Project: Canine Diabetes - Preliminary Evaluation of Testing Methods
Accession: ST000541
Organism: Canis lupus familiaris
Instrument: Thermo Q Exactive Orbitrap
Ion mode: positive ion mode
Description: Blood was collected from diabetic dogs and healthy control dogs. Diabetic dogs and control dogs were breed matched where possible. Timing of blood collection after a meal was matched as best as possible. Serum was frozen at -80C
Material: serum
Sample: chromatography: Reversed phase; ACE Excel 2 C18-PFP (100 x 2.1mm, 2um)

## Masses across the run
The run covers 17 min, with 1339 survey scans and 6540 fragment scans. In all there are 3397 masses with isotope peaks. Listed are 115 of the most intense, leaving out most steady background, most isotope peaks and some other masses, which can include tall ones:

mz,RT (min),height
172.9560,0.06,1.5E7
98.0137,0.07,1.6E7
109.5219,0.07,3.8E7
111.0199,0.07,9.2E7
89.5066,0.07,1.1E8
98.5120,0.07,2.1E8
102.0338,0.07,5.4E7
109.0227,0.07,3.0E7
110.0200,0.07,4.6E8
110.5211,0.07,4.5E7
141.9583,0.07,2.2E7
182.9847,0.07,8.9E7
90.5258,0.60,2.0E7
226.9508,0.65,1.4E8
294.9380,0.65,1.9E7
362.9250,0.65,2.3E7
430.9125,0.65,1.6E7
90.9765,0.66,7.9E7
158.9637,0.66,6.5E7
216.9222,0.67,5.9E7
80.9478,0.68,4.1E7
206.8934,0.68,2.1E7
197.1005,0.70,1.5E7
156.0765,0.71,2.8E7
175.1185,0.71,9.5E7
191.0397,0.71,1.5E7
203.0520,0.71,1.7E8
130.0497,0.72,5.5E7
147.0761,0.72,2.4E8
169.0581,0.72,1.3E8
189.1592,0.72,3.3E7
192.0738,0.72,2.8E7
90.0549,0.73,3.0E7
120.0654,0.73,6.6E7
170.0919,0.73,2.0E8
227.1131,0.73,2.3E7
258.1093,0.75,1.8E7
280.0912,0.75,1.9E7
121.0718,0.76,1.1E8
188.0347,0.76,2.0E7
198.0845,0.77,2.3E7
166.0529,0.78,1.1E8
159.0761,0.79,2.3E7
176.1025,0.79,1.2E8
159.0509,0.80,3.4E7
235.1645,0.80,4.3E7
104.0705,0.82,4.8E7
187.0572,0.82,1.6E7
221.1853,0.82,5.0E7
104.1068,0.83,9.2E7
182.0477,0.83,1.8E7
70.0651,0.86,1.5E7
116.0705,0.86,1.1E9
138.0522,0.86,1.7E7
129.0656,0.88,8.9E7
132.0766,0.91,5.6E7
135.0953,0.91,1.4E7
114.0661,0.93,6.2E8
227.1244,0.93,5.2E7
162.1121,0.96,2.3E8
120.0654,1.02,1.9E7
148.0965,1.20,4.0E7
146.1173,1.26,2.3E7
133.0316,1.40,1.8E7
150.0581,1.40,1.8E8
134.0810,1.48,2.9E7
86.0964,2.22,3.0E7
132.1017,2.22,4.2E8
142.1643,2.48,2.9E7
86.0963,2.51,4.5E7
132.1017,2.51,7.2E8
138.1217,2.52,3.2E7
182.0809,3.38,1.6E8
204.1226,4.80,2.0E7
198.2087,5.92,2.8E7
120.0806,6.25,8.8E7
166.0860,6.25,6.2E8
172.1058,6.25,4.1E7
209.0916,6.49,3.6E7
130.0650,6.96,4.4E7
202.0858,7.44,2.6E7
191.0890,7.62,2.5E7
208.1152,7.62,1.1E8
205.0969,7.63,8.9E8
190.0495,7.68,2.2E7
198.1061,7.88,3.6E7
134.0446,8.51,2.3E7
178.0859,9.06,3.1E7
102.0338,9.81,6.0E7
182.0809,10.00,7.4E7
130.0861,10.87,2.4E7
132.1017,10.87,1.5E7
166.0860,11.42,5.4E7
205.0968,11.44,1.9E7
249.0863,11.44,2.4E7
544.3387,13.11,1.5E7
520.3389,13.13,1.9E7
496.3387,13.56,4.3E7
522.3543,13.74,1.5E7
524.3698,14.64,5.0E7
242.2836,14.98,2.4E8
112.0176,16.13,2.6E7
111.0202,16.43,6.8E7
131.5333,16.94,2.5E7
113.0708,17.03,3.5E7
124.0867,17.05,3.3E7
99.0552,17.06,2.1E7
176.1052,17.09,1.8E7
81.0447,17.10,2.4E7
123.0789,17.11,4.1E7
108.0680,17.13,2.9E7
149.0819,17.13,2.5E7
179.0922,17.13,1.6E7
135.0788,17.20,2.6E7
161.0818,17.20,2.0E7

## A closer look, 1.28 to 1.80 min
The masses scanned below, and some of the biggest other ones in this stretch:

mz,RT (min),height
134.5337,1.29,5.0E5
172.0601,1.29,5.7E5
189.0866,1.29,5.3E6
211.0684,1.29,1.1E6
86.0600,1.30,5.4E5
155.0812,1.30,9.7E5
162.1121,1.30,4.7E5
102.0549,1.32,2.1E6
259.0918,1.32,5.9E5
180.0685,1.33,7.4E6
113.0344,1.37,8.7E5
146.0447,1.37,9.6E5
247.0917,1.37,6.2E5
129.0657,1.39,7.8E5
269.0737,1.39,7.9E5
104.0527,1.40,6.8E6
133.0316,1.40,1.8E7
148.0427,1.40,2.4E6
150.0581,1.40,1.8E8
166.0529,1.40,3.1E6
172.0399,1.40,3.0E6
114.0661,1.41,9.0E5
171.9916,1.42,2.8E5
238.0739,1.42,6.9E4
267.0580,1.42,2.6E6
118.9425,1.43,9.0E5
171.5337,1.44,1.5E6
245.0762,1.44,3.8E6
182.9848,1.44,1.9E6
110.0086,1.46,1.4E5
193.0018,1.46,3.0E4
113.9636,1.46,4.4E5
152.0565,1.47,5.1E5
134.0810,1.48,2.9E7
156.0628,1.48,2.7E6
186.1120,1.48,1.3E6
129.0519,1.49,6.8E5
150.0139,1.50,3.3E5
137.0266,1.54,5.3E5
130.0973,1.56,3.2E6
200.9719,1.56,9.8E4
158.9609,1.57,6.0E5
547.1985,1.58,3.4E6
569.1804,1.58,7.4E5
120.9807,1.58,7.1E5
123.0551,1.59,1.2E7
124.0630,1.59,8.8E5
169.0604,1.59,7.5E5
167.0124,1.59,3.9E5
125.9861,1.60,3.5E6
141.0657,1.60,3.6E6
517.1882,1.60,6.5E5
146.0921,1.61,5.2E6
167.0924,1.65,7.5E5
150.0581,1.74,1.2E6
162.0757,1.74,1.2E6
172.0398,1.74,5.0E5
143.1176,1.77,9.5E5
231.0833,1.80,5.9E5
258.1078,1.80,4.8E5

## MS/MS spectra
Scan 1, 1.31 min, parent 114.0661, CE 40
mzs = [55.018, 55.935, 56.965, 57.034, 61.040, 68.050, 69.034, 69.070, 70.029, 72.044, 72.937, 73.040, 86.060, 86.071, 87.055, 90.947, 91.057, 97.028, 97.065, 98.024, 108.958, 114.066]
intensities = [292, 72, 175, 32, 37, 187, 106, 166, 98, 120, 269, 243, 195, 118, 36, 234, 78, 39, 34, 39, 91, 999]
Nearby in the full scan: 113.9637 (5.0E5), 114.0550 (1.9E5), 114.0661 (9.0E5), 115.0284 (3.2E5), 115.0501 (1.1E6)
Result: Tentative composition C4H8N3O+.

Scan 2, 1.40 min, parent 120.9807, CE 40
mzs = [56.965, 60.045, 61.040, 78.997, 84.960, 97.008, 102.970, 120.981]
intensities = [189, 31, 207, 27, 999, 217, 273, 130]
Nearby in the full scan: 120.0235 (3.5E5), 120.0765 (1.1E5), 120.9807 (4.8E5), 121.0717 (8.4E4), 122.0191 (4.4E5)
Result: Reads as inorganic or metal-containing ion. Confidence 0.80.

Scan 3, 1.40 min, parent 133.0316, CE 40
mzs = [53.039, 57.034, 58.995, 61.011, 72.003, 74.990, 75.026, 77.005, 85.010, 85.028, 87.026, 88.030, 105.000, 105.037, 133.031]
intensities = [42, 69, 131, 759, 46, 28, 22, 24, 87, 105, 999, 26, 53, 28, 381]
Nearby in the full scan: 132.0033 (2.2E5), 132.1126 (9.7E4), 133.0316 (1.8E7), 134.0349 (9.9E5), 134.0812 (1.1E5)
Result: Ion formula C5H9O2S+; adduct and structure open. Confidence 1.00.
Assigned peaks: 133.031 = C5H9O2S+ (precursor); 105.000 = C3H5O2S+ (loss of C2H4); 87.026 = C4H7S+ (loss of CH2O2); 85.028 = C4H5O2+ (loss of CH4S); 85.010 = C4H5S+ (loss of CH4O2); 61.011 = C2H5S+ (loss of C3H4O2); 58.995 = C2H3S+ (loss of C3H6O2); 57.034 = C3H5O+ (loss of C2H4OS); 53.039 = C4H5+ (loss of CH4O2S)

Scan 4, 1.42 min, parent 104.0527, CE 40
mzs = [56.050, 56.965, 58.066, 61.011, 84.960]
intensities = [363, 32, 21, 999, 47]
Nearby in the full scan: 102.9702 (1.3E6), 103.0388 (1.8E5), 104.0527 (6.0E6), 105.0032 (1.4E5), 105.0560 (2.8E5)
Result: Ion formula C4H10NS+; adduct and structure open. May be an in-source fragment. Confidence 1.00.
Assigned peaks: 61.011 = C2H5S+ (loss of C2H5N); 56.050 = C3H6N+ (loss of CH4S)

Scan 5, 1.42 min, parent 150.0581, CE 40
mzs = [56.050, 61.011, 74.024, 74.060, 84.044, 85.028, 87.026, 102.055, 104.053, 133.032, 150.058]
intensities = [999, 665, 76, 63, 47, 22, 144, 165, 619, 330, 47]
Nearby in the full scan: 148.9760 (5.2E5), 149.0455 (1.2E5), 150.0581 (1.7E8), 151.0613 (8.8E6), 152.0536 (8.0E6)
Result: Methionine, C5H11NO2S, [M+H]+, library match (level 2). SMILES CSCCC(N)C(=O)O.
Assigned peaks: 150.058 = C5H12NO2S+ (precursor); 133.032 = C5H9O2S+ (loss of NH3); 104.053 = C4H10NS+ (loss of CH2O2); 102.055 = C4H8NO2+ (loss of CH4S); 87.026 = C4H7S+ (loss of CH5NO2); 85.028 = C4H5O2+; 84.044 = C4H6NO+; 74.060 = C3H8NO+ (loss of C2H4OS); 74.024 = C2H4NO2+ (loss of C3H8S); 61.011 = C2H5S+ (loss of C3H7NO2); 56.050 = C3H6N+ (loss of C2H6O2S)

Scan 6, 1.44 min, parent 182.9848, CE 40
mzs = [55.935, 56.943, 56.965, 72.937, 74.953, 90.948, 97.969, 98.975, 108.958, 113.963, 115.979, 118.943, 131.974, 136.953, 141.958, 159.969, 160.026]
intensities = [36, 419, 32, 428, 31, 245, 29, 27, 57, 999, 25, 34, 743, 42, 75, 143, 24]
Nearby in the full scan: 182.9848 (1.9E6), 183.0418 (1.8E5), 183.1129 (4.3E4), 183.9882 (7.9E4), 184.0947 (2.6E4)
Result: Reads as inorganic or metal-containing ion. Confidence 0.80.

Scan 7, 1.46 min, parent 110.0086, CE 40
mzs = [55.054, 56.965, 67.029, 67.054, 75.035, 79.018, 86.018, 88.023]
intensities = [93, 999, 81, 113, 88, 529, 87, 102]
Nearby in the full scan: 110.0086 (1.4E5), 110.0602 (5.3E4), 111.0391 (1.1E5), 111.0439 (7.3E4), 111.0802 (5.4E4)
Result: Formula: undetermined. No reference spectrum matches.

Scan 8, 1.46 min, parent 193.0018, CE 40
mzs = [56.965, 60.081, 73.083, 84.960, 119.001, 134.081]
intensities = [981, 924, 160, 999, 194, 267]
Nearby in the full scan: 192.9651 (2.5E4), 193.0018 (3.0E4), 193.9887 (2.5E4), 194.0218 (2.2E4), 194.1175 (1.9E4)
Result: Reads as inorganic or metal-containing ion. A better scan would help confirm this. Confidence 0.78. The spectrum may be mixed.

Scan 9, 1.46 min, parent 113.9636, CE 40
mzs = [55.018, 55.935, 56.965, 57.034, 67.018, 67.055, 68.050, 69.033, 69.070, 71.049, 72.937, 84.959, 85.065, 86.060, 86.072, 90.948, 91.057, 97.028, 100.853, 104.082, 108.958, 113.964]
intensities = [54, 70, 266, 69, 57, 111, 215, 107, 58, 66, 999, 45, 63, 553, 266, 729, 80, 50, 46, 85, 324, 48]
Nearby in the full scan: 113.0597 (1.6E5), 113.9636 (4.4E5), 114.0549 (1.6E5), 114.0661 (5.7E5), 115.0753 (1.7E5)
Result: Reads as iron adduct ion (FeC2H4NO+). Confidence 0.97. The spectrum may be mixed.

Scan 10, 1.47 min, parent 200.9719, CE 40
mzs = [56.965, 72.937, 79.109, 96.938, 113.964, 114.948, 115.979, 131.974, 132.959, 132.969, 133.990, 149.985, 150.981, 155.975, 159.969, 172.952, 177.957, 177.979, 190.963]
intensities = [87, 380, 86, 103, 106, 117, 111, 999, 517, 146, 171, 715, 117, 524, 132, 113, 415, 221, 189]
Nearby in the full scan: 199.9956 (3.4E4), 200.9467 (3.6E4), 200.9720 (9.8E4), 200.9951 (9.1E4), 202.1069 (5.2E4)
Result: Reads as inorganic or metal-containing ion. Confidence 0.80. The spectrum may be mixed.

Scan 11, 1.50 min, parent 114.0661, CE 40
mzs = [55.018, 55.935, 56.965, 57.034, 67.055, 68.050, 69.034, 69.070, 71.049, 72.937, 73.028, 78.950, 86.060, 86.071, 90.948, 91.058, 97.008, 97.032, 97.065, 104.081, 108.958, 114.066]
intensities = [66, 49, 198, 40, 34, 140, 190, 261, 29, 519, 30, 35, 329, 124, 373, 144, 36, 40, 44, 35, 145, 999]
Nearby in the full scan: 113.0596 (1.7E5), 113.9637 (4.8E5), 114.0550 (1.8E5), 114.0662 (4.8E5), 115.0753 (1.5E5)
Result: Ion C4H8N3O+, likely [M+H]+ of C4H7N3O; structure open. The spectrum may be mixed.

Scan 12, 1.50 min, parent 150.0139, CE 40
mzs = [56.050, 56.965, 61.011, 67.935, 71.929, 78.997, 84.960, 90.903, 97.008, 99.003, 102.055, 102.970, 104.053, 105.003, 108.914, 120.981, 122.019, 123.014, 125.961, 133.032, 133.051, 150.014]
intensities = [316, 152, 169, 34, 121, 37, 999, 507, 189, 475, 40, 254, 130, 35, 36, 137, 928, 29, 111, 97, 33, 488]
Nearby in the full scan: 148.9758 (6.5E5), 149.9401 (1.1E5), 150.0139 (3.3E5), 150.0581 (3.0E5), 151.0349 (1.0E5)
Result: Reads as inorganic or metal-containing ion. Confidence 0.80. The spectrum may be mixed.

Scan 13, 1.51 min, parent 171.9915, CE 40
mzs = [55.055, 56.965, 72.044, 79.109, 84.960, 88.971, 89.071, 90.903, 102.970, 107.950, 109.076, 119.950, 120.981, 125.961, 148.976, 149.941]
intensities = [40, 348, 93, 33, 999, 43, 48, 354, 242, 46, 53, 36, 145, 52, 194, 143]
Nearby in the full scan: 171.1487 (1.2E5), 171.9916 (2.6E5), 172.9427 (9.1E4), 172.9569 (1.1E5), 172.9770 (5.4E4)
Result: Reads as inorganic or metal-containing ion. Confidence 0.80.

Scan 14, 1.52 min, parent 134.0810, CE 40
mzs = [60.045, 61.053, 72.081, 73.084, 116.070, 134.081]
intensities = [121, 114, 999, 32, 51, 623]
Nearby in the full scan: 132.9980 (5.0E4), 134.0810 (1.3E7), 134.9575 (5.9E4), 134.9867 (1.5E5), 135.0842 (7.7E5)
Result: Ion formula C5H12NO3+; adduct and structure open. Confidence 1.00.
Assigned peaks: 134.081 = C5H12NO3+ (precursor); 116.070 = C5H10NO2+ (loss of H2O); 72.081 = C4H10N+ (loss of CH2O3); 60.045 = C2H6NO+ (loss of C3H6O2)

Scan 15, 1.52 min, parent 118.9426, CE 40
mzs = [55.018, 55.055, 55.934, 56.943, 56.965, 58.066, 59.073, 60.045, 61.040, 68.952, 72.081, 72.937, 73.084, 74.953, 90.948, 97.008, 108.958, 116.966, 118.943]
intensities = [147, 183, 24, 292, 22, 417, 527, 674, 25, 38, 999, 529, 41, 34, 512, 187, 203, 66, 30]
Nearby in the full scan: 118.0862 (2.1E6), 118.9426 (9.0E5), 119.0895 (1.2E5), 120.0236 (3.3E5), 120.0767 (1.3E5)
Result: Reads as iron adduct ion (FeCH3O3+). Confidence 0.97.

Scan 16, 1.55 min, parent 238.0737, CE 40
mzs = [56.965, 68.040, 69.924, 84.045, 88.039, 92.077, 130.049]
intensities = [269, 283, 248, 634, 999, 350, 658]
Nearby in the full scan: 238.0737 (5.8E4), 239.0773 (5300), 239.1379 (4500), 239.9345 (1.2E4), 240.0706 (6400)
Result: Tentative composition C8H16NO5S+. Confidence 0.80. Likely class: Carboxylic acids and derivatives.
Assigned peaks: 130.049 = C5H8NO3+; 88.039 = C3H6NO2+; 84.045 = C4H6NO+

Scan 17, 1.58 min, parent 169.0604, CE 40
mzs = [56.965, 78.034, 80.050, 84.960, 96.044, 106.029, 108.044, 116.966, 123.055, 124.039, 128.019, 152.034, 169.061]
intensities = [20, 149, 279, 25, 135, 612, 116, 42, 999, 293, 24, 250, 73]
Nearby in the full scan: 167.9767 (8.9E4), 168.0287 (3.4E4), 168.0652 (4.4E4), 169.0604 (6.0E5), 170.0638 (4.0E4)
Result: Ion C7H9N2O3+, likely [M+H]+ of C7H8N2O3; structure open. Confidence 0.96.
Assigned peaks: 169.061 = C7H9N2O3+ (precursor); 152.034 = C7H6NO3+ (loss of NH3); 124.039 = C6H6NO2+ (loss of CH3NO); 123.055 = C6H7N2O+ (loss of CH2O2); 108.044 = C6H6NO+ (loss of CH3NO2); 106.029 = C6H4NO+ (loss of CH5NO2); 96.044 = C5H6NO+ (loss of C2H3NO2); 80.050 = C5H6N+ (loss of C2H3NO3); 78.034 = C5H4N+ (loss of C2H5NO3)

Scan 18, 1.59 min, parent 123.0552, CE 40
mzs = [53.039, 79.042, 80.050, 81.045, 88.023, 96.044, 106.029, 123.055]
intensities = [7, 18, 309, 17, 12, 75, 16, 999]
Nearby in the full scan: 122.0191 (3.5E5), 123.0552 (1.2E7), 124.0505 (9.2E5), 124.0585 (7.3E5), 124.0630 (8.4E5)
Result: Ion formula C6H7N2O+; adduct and structure open. Confidence 1.00. Likely class: Pyridines and derivatives.
Assigned peaks: 123.055 = C6H7N2O+ (precursor); 106.029 = C6H4NO+ (loss of NH3); 96.044 = C5H6NO+ (loss of HCN); 81.045 = C4H5N2+ (loss of C2H2O); 80.050 = C5H6N+ (loss of HNCO)

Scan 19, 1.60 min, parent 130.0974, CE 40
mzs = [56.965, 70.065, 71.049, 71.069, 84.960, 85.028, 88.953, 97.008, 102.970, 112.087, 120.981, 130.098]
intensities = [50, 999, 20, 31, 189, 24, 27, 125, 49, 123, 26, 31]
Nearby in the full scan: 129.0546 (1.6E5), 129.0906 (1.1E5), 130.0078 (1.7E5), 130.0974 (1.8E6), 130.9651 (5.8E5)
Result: Ion formula C5H12N3O+; adduct and structure open. Confidence 0.91.
Assigned peaks: 130.098 = C5H12N3O+ (precursor); 112.087 = C5H10N3+ (loss of H2O); 70.065 = C4H8N+ (loss of CH4N2O)

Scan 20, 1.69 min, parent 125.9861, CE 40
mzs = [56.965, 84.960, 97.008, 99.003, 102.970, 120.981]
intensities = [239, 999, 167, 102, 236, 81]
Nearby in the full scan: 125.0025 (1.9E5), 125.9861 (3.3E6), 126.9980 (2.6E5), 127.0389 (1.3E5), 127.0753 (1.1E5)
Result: Reads as inorganic or metal-containing ion. Confidence 0.80.

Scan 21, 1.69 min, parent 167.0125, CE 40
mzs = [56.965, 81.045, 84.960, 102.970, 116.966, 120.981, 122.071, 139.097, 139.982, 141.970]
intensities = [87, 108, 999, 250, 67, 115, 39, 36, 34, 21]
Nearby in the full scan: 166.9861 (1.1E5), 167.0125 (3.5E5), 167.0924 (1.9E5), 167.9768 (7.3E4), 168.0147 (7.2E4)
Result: Reads as inorganic or metal-containing ion. Confidence 0.80. The spectrum may be mixed.

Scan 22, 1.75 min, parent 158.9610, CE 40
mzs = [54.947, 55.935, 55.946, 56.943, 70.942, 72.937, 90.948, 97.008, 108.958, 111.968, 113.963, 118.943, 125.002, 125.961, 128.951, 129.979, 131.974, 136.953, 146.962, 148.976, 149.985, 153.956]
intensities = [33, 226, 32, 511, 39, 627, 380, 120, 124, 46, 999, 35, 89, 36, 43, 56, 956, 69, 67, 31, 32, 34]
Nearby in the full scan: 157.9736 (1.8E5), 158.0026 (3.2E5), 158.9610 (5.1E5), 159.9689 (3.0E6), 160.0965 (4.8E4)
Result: Reads as inorganic or metal-containing ion. Confidence 0.80.

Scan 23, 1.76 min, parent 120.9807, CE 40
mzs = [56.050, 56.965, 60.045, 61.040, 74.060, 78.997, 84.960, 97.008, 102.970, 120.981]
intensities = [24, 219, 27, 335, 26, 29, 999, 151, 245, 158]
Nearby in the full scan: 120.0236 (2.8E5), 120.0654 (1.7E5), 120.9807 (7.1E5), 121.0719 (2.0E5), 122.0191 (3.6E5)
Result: Reads as inorganic or metal-containing ion. Confidence 0.80.

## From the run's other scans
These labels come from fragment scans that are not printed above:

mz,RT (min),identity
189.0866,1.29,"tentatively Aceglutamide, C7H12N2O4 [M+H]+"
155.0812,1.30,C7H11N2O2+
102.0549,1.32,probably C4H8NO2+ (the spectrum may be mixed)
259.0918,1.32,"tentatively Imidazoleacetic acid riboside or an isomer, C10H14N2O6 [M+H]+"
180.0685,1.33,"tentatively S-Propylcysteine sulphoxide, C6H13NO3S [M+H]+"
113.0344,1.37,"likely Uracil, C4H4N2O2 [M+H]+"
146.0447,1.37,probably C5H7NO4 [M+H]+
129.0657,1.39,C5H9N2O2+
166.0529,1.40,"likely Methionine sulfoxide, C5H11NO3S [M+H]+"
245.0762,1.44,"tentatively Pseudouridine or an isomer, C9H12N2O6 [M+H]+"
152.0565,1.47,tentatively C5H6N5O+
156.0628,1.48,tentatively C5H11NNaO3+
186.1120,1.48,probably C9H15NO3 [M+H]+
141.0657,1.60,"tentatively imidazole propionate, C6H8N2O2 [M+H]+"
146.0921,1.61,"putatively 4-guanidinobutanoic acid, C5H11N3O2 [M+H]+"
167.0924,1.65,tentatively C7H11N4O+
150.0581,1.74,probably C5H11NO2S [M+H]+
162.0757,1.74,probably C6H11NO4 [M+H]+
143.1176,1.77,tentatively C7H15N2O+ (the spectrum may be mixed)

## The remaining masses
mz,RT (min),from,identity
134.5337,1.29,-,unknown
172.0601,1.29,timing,probably [M+H-NH3]+ of the molecule that gives 189.0866 (tentatively Aceglutamide)
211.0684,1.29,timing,probably [M+Na]+ of the molecule that gives 189.0866 (tentatively Aceglutamide)
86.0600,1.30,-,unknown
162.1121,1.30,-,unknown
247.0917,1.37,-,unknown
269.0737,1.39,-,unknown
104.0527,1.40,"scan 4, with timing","C4H10NS+, probably an in-source fragment of the molecule that gives 150.0581 (putatively Methionine)"
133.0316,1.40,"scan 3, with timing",probably [M+H-NH3]+ of the molecule that gives 150.0581 (putatively Methionine)
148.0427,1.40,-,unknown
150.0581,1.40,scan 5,"putatively Methionine, C5H11NO2S [M+H]+"
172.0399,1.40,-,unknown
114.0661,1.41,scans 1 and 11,probably C4H7N3O [M+H]+ (the spectrum may be mixed)
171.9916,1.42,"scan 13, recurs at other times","probably an inorganic or metal-containing ion (perhaps background, or a peak's tail)"
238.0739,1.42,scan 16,tentatively C8H16NO5S+
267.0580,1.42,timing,probably [M+Na]+ of the molecule that gives 245.0762 (tentatively Pseudouridine or an isomer)
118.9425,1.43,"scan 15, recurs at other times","probably an iron adduct ion (perhaps background, or a peak's tail)"
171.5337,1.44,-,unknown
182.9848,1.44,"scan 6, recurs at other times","probably an inorganic or metal-containing ion (perhaps background, or a peak's tail)"
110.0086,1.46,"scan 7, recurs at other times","unknown (perhaps background, or a peak's tail)"
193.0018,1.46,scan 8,probably an inorganic or metal-containing ion
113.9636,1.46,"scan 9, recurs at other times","probably an iron adduct ion (perhaps background, or a peak's tail)"
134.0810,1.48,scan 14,C5H12NO3+
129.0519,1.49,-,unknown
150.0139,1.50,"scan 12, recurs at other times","probably an inorganic or metal-containing ion (perhaps background, or a peak's tail)"
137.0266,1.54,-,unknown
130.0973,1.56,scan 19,C5H12N3O+
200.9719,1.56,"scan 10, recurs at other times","probably an inorganic or metal-containing ion (perhaps background, or a peak's tail)"
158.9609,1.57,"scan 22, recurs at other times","probably an inorganic or metal-containing ion (perhaps background, or a peak's tail)"
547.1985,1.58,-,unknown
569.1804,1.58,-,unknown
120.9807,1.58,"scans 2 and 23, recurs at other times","probably an inorganic or metal-containing ion (perhaps background, or a peak's tail)"
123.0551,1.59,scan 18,C6H7N2O+
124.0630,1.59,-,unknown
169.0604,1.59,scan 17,probably C7H8N2O3 [M+H]+
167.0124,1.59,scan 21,probably an inorganic or metal-containing ion
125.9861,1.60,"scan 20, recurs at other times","probably an inorganic or metal-containing ion (perhaps background, or a peak's tail)"
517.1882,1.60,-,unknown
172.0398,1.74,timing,probably [M+Na]+ of the molecule that gives 150.0581 (C5H11NO2S)
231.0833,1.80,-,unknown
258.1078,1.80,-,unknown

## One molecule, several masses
- At 1.29 min, 3 masses probably come from one molecule, tentatively Aceglutamide (C7H12N2O4): 189.0866 [M+H]+, 211.0684 [M+Na]+ and 172.0601 [M+H-NH3]+.
- At 1.40 min, 3 masses probably come from one molecule, putatively Methionine (C5H11NO2S): 150.0581 [M+H]+, 133.0316 [M+H-NH3]+ and 104.0527 fragment.
- At 1.44 min, 2 masses probably come from one molecule, tentatively Pseudouridine or an isomer (C9H12N2O6): 245.0762 [M+H]+ and 267.0580 [M+Na]+.
- At 1.74 min, 2 masses probably come from one molecule, C5H11NO2S: 150.0581 [M+H]+ and 172.0398 [M+Na]+.